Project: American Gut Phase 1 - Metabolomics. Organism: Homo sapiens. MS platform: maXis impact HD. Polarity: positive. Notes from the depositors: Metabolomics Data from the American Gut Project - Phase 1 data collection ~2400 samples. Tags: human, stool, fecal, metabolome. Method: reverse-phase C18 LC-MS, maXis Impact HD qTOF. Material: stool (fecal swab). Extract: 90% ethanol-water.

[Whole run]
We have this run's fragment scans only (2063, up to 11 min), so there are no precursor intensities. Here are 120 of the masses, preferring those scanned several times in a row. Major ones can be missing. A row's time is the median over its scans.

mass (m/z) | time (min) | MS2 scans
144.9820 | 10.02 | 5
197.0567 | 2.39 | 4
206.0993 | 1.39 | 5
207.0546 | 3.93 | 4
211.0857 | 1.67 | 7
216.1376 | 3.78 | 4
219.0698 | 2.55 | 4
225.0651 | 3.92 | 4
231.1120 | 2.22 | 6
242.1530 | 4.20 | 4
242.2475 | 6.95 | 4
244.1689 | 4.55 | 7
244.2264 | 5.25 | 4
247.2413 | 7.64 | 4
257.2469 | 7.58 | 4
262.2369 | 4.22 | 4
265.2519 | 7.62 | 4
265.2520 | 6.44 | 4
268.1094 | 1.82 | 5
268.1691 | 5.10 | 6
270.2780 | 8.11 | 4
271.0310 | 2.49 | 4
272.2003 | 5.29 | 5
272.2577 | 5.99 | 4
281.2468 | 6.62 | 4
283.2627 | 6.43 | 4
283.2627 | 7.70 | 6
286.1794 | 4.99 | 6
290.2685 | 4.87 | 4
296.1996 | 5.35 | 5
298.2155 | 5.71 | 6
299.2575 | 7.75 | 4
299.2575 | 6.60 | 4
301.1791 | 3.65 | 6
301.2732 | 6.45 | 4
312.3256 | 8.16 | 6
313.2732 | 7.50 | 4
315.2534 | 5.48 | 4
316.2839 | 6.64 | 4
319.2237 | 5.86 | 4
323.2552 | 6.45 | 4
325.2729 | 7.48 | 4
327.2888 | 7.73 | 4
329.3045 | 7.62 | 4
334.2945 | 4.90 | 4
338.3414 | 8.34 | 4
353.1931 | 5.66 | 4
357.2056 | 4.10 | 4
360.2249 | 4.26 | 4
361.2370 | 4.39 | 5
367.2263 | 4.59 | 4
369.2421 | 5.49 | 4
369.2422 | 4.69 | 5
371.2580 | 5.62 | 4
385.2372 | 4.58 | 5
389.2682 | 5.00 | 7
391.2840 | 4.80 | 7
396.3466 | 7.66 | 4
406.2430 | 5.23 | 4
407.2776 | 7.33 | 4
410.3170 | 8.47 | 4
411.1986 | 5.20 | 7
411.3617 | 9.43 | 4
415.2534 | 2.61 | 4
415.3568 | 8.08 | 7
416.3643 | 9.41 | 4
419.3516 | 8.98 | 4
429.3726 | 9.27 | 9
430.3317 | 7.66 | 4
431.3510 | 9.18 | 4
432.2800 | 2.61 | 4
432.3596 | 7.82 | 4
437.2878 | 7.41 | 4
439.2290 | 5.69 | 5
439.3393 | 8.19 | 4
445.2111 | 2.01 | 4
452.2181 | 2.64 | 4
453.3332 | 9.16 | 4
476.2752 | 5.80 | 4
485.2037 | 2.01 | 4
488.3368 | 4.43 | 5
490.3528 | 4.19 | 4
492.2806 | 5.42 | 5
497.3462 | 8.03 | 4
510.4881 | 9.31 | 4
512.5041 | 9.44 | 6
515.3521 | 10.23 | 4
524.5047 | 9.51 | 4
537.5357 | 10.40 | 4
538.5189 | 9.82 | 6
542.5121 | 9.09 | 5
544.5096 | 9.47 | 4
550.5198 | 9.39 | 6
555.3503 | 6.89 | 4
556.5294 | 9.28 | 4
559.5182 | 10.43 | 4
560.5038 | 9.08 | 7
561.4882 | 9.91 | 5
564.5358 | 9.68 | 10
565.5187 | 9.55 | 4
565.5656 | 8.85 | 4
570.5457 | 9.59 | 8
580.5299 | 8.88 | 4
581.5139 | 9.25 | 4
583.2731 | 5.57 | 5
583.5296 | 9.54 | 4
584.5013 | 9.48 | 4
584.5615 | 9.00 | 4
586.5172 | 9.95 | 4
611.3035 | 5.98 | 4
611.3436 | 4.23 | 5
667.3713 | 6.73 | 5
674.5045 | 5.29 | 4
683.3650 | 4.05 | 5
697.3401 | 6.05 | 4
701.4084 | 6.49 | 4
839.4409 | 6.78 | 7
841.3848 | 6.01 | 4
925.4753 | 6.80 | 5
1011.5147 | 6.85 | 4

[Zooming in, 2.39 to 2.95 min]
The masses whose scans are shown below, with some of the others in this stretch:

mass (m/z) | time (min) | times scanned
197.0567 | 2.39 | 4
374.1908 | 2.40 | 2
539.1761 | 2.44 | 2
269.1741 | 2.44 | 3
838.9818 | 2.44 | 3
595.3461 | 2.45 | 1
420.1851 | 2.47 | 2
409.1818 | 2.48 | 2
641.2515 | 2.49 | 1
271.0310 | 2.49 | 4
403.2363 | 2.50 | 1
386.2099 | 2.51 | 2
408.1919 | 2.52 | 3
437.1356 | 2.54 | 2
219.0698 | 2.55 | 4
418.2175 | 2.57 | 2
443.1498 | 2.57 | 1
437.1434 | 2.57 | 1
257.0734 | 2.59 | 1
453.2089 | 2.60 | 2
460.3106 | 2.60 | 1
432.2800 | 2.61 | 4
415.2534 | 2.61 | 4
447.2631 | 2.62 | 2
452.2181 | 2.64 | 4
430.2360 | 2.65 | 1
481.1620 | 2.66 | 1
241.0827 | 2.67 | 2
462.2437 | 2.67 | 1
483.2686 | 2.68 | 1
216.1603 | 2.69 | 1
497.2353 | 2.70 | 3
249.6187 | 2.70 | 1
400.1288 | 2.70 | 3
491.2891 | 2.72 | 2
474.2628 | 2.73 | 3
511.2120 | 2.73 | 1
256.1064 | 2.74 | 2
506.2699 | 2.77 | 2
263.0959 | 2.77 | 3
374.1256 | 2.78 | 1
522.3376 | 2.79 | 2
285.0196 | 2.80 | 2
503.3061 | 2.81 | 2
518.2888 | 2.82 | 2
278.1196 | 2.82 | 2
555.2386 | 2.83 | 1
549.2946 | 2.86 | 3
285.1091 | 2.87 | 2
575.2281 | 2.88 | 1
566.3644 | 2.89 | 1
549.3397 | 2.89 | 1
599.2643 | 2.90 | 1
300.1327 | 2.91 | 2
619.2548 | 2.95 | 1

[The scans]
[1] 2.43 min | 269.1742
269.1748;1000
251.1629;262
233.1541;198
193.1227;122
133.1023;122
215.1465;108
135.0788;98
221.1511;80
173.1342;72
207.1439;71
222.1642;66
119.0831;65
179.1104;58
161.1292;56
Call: The ion is C15H25O4+. A better scan would help confirm this.

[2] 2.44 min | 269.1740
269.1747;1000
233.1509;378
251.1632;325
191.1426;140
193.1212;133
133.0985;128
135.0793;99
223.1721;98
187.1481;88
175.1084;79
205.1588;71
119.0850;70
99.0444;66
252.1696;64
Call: Ion C15H25O4+, likely [M+H]+ of C15H24O4; structure open.

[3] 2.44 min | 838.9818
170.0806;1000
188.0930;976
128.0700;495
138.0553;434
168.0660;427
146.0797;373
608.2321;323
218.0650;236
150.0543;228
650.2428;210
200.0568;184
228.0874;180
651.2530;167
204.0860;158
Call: By mass alone: 138.0553 C7H8NO2+.

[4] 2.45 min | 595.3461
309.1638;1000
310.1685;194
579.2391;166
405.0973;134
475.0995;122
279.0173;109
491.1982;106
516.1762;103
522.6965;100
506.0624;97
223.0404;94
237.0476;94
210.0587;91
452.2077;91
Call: Ion formula probably C30H52NaO10+. A better scan would help confirm this. Confidence 0.80.
Peak assignments: 309.1638 C24H21+

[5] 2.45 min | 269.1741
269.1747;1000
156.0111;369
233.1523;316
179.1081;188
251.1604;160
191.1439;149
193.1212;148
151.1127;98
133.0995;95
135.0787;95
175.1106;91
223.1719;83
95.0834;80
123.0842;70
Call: The ion is C15H25O4+.

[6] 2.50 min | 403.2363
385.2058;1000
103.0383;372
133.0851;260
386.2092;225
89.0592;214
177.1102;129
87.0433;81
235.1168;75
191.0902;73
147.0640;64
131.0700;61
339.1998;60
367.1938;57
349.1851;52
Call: Probably not a sample metabolite as such: magnesium adduct ion, MgC14H36N4O6Na+. Confidence 0.73.

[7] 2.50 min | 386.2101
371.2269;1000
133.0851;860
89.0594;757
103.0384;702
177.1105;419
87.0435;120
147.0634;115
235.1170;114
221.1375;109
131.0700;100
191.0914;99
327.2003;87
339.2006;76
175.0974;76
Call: Probably not a sample metabolite as such: magnesium adduct ion, MgC13H34N2O9+. A better scan would help confirm this. Confidence 0.73.

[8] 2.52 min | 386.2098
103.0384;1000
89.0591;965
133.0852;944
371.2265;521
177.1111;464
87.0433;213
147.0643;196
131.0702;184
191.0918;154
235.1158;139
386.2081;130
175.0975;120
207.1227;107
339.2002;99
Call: Probably not a sample metabolite as such: magnesium adduct ion, MgC13H34N2O9+. Confidence 0.74.

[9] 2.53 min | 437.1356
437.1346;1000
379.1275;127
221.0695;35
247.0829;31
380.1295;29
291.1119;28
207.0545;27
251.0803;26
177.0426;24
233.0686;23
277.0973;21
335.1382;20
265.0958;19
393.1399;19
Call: Reads as metal adduct ion. Confidence 0.59.

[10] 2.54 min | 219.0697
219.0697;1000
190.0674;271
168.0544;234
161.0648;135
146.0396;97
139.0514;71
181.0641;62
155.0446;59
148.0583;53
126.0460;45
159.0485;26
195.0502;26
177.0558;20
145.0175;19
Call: Unknown.

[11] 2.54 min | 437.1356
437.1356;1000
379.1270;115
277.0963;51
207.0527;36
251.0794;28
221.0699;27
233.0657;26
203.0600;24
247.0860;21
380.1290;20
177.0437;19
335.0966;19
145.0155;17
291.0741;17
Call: Reads as metal adduct ion. Confidence 0.59.

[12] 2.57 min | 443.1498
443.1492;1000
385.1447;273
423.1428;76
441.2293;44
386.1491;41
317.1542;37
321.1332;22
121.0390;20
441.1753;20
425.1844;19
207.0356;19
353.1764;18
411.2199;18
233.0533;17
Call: Neutral losses: HF to 423.1428.

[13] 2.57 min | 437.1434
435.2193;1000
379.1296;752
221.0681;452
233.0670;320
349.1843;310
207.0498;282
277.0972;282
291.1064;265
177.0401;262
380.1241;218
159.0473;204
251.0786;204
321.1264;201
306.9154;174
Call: Unassigned.

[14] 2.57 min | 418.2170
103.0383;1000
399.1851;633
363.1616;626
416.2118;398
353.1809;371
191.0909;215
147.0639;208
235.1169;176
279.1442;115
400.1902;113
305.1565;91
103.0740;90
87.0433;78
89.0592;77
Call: By mass alone: 103.0383 C4H7O3+, 89.0592 C4H9O2+, 87.0433 C4H7O2+.

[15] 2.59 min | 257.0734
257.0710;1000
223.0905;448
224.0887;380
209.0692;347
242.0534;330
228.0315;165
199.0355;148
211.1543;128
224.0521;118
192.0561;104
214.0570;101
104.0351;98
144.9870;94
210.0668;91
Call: Neutral losses: CH4S to 209.0692.

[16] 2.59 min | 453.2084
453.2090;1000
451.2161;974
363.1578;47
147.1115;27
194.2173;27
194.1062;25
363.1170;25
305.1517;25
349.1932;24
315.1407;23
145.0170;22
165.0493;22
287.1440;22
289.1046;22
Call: The ion is C18H38KO10+. Another ion of the same compound would help confirm this.

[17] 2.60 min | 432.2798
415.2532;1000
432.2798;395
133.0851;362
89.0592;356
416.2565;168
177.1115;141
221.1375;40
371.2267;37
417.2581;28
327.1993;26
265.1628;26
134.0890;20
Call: [M+NH4]+ of C18H38O10, probably Nonaethylene glycol, OCCOCCOCCOCCOCCOCCOCCOCCOCCO. Confidence 0.87. Class: Organooxygen compounds.
Peak assignments: 432.2798 precursor | 415.2532 C18H39O10+ | 221.1375 C10H21O5+ (piece *CCOCCOCCOCCOCCO) | 177.1115 C8H17O4+ (piece *CCOCCOCCOCCO) | 133.0851 C6H13O3+ (piece *CCOCCOCCO) | 89.0592 C4H9O2+ (piece *CCOCCO)
Structure candidates for C18H38O10 [M+NH4]+, most likely first: 87% Nonaethylene glycol, OCCOCCOCCOCCOCCOCCOCCOCCOCCO | 13% other

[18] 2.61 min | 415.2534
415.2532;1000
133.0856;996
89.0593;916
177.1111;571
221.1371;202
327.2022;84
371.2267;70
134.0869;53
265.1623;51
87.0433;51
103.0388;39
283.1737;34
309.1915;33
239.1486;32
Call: Elutes with scan 17, and together they fit one molecule, C18H38O10, as [M+NH4]+ there and [M+H]+ here. Putatively Nonaethylene glycol (C18H38O10, [M+H]+): OCCOCCOCCOCCOCCOCCOCCOCCOCCO. Belongs to Organooxygen compounds.
Peak assignments: 415.2532 precursor | 371.2267 C16H35O9+ | 283.1737 C12H27O7+ (piece *OCCOCCOCCOCCOCCOCCO) | 239.1486 C10H23O6+ (piece *OCCOCCOCCOCCOCCO) | 221.1371 C10H21O5+ (piece *CCOCCOCCOCCOCCO) | 177.1111 C8H17O4+ (piece *CCOCCOCCOCCO) | 133.0856 C6H13O3+ (piece *CCOCCOCCO) | 89.0593 C4H9O2+ (piece *CCOCCO) | 87.0433 C4H7O2+

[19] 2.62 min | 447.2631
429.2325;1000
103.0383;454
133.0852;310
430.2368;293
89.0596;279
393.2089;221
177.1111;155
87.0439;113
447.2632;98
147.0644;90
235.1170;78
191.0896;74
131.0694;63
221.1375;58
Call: By mass alone: 103.0383 C4H7O3+, 89.0596 C4H9O2+, 87.0439 C4H7O2+. Often a marker: 89.0596 (polyethylene glycol unit); isomers are possible.

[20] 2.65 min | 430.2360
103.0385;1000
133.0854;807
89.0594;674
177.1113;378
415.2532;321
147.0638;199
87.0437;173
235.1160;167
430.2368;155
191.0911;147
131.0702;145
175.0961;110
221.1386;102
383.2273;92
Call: Formula candidates: C20H36N3O5S+ 0.58. If right, neutral C20H35N3O5S, [M+H]+. Under C20H36N3O5S+: assigned ions: 191.0911 C8H15O5+, 175.0961 C8H15O4+, 131.0702 C6H11O3+, 103.0385 C4H7O3+, 87.0437 C4H7O2+.

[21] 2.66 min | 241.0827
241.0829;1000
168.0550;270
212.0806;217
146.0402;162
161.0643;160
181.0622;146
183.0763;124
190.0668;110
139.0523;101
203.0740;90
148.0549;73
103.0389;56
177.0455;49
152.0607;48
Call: Neutral losses: C2H4O2 to 181.0622. By mass alone: 168.0550 C10H6N3+, 103.0389 C4H7O3+.

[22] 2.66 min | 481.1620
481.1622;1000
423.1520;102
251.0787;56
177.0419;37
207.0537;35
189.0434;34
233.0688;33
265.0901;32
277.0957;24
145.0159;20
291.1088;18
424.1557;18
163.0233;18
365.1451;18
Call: Reads as metal adduct ion. Confidence 0.63.

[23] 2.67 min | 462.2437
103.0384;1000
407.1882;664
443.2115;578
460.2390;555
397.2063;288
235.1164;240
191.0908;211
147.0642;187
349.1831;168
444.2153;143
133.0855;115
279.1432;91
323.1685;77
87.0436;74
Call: By mass alone: 133.0855 C6H13O3+, 103.0384 C4H7O3+, 87.0436 C4H7O2+.

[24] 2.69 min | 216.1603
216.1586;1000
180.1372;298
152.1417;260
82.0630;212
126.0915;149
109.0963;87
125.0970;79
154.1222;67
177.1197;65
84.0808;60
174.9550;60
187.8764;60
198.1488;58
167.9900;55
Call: Ion formula probably C11H22NO3+. A better scan would help confirm this.

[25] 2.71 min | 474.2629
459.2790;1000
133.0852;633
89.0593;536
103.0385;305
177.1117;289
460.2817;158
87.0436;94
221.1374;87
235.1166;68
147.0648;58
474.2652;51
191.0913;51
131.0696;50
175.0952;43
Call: By mass alone: 103.0385 C4H7O3+, 89.0593 C4H9O2+, 87.0436 C4H7O2+. Often a marker: 89.0593 (polyethylene glycol unit); isomers are possible.

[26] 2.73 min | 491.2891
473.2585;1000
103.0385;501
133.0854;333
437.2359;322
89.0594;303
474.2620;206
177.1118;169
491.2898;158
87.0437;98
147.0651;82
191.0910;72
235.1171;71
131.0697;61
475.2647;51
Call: By mass alone: 133.0854 C6H13O3+, 103.0385 C4H7O3+, 89.0594 C4H9O2+, 87.0437 C4H7O2+. Often a marker: 133.0854 (polyethylene glycol unit), 89.0594 (polyethylene glycol unit); isomers are possible.

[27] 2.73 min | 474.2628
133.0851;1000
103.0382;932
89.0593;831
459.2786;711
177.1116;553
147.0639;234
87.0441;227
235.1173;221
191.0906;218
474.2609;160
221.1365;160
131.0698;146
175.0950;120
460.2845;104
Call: Formula candidates: C22H40N3O6S+ 0.09. By mass alone: 131.0698 C6H11O3+, 103.0382 C4H7O3+, 89.0593 C4H9O2+, 87.0441 C4H7O2+. Often a marker: 89.0593 (polyethylene glycol unit); isomers are possible.

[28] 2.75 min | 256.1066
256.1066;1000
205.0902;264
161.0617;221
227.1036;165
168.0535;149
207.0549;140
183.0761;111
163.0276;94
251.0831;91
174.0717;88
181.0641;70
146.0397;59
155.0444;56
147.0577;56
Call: No annotation.

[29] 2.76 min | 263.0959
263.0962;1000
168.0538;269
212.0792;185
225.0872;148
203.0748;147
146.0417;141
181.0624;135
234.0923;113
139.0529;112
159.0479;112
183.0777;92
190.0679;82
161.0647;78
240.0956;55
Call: Neutral losses: C2H4O2 to 203.0748.

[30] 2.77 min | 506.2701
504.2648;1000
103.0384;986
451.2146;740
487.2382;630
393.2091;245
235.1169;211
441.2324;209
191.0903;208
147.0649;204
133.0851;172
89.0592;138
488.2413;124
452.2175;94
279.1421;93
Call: By mass alone: 103.0384 C4H7O3+, 89.0592 C4H9O2+.

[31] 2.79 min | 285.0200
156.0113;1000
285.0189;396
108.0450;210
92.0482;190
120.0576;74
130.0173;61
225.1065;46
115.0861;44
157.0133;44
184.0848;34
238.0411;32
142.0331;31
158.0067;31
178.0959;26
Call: [M+H]+ of C10H9ClN4O2S; a weak lead is Sulfaclozine, Nc1ccc(S(=O)(=O)Nc2cncc(Cl)n2)cc1 or something close to it. Confidence 0.60. Class: Benzene and substituted derivatives. A better scan would help confirm this.
Peak assignments: 285.0189 precursor | 156.0113 C6H6NO2S+ | 108.0450 C6H6NO+

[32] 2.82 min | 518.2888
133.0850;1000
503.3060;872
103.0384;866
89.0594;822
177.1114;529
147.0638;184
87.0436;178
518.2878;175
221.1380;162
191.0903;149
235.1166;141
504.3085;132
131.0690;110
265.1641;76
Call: By mass alone: 103.0384 C4H7O3+, 89.0594 C4H9O2+, 87.0436 C4H7O2+. Often a marker: 89.0594 (polyethylene glycol unit); isomers are possible.

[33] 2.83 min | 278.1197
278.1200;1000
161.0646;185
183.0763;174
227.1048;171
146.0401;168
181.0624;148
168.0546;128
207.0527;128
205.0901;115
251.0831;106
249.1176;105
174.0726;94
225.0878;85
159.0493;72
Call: No annotation.

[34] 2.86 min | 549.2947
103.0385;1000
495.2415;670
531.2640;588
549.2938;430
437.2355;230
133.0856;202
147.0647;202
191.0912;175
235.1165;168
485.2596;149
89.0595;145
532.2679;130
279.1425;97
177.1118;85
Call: By mass alone: 133.0856 C6H13O3+, 103.0385 C4H7O3+, 89.0595 C4H9O2+. Often a marker: 133.0856 (polyethylene glycol unit); isomers are possible.

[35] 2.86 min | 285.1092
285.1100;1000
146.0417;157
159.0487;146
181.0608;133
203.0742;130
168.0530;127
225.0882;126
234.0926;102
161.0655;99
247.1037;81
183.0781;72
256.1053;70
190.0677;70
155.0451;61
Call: Ion formula probably C15H18NaO4+. A better scan would help confirm this.

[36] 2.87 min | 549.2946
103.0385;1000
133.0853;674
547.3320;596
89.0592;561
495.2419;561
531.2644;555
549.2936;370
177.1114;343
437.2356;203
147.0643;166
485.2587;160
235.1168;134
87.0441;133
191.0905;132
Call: By mass alone: 103.0385 C4H7O3+, 89.0592 C4H9O2+, 87.0441 C4H7O2+. Often a marker: 89.0592 (polyethylene glycol unit); isomers are possible.

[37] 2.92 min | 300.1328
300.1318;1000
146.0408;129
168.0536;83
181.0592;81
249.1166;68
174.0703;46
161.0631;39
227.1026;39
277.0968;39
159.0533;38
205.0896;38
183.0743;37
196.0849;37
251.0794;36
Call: Ion formula probably C11H19ClN7O+. A better scan would help confirm this.

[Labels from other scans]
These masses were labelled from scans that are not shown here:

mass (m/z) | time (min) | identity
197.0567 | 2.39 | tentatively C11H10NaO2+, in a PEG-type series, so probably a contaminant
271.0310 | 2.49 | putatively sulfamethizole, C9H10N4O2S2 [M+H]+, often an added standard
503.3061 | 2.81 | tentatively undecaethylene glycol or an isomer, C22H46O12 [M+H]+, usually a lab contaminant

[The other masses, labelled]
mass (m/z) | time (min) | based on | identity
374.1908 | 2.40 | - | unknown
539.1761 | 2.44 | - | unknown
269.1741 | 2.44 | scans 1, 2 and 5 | probably C15H24O4 [M+H]+
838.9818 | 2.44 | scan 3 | unknown
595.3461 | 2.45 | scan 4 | tentatively C30H52NaO10+
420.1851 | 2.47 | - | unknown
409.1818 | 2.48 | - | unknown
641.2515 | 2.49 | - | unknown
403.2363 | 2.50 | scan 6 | probably a magnesium adduct ion
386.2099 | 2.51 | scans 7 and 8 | probably a magnesium adduct ion, in a PEG-type series, so probably a contaminant
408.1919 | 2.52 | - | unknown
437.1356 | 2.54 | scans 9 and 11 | probably a metal adduct ion
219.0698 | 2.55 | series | probably an ethoxylated polymer, in a series 44.026 Da apart in neutral mass
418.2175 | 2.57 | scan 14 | unknown
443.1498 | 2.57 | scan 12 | unknown
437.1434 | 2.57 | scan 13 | unknown
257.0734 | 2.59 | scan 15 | unknown
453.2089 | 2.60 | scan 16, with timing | probably [M+K]+ of the molecule that gives 415.2534 (putatively Nonaethylene glycol), usually a lab contaminant
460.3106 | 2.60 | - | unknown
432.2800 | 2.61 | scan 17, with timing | probably [M+NH4]+ of the molecule that gives 415.2534 (putatively Nonaethylene glycol), usually a lab contaminant
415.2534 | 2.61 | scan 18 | putatively Nonaethylene glycol, C18H38O10 [M+H]+, usually a lab contaminant
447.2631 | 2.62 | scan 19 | unknown
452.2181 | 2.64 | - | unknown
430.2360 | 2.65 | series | probably an ethoxylated polymer, in a series 44.026 Da apart in neutral mass
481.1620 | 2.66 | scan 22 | probably a metal adduct ion
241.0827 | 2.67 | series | probably an ethoxylated polymer, in a series 44.026 Da apart in neutral mass
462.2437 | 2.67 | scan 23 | unknown
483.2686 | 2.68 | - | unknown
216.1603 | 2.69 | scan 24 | tentatively C11H22NO3+
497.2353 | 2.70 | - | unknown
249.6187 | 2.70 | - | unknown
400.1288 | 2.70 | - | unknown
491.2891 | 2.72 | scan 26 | unknown
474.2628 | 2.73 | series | probably an ethoxylated polymer, in a series 44.026 Da apart in neutral mass
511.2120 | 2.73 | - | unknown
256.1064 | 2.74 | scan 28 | unknown
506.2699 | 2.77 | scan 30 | unknown
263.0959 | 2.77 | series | probably an ethoxylated polymer, in a series 44.026 Da apart in neutral mass
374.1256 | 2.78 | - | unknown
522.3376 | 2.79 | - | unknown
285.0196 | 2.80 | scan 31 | tentatively Sulfaclozine or an isomer, C10H9ClN4O2S [M+H]+, often an added standard
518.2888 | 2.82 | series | probably an ethoxylated polymer, in a series 44.026 Da apart in neutral mass
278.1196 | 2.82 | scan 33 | unknown
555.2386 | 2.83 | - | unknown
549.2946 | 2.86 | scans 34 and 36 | unknown
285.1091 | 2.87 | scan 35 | tentatively C15H18NaO4+, in a PEG-type series, so probably a contaminant
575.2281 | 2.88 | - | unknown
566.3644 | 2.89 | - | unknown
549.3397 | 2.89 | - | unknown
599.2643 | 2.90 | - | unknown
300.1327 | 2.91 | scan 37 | tentatively C11H19ClN7O+
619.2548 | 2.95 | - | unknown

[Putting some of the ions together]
- At 2.61 min, 3 masses probably come from one molecule, putatively Nonaethylene glycol (C18H38O10), usually a lab contaminant: 415.2534 [M+H]+, 432.2800 [M+NH4]+ and 453.2089 [M+K]+.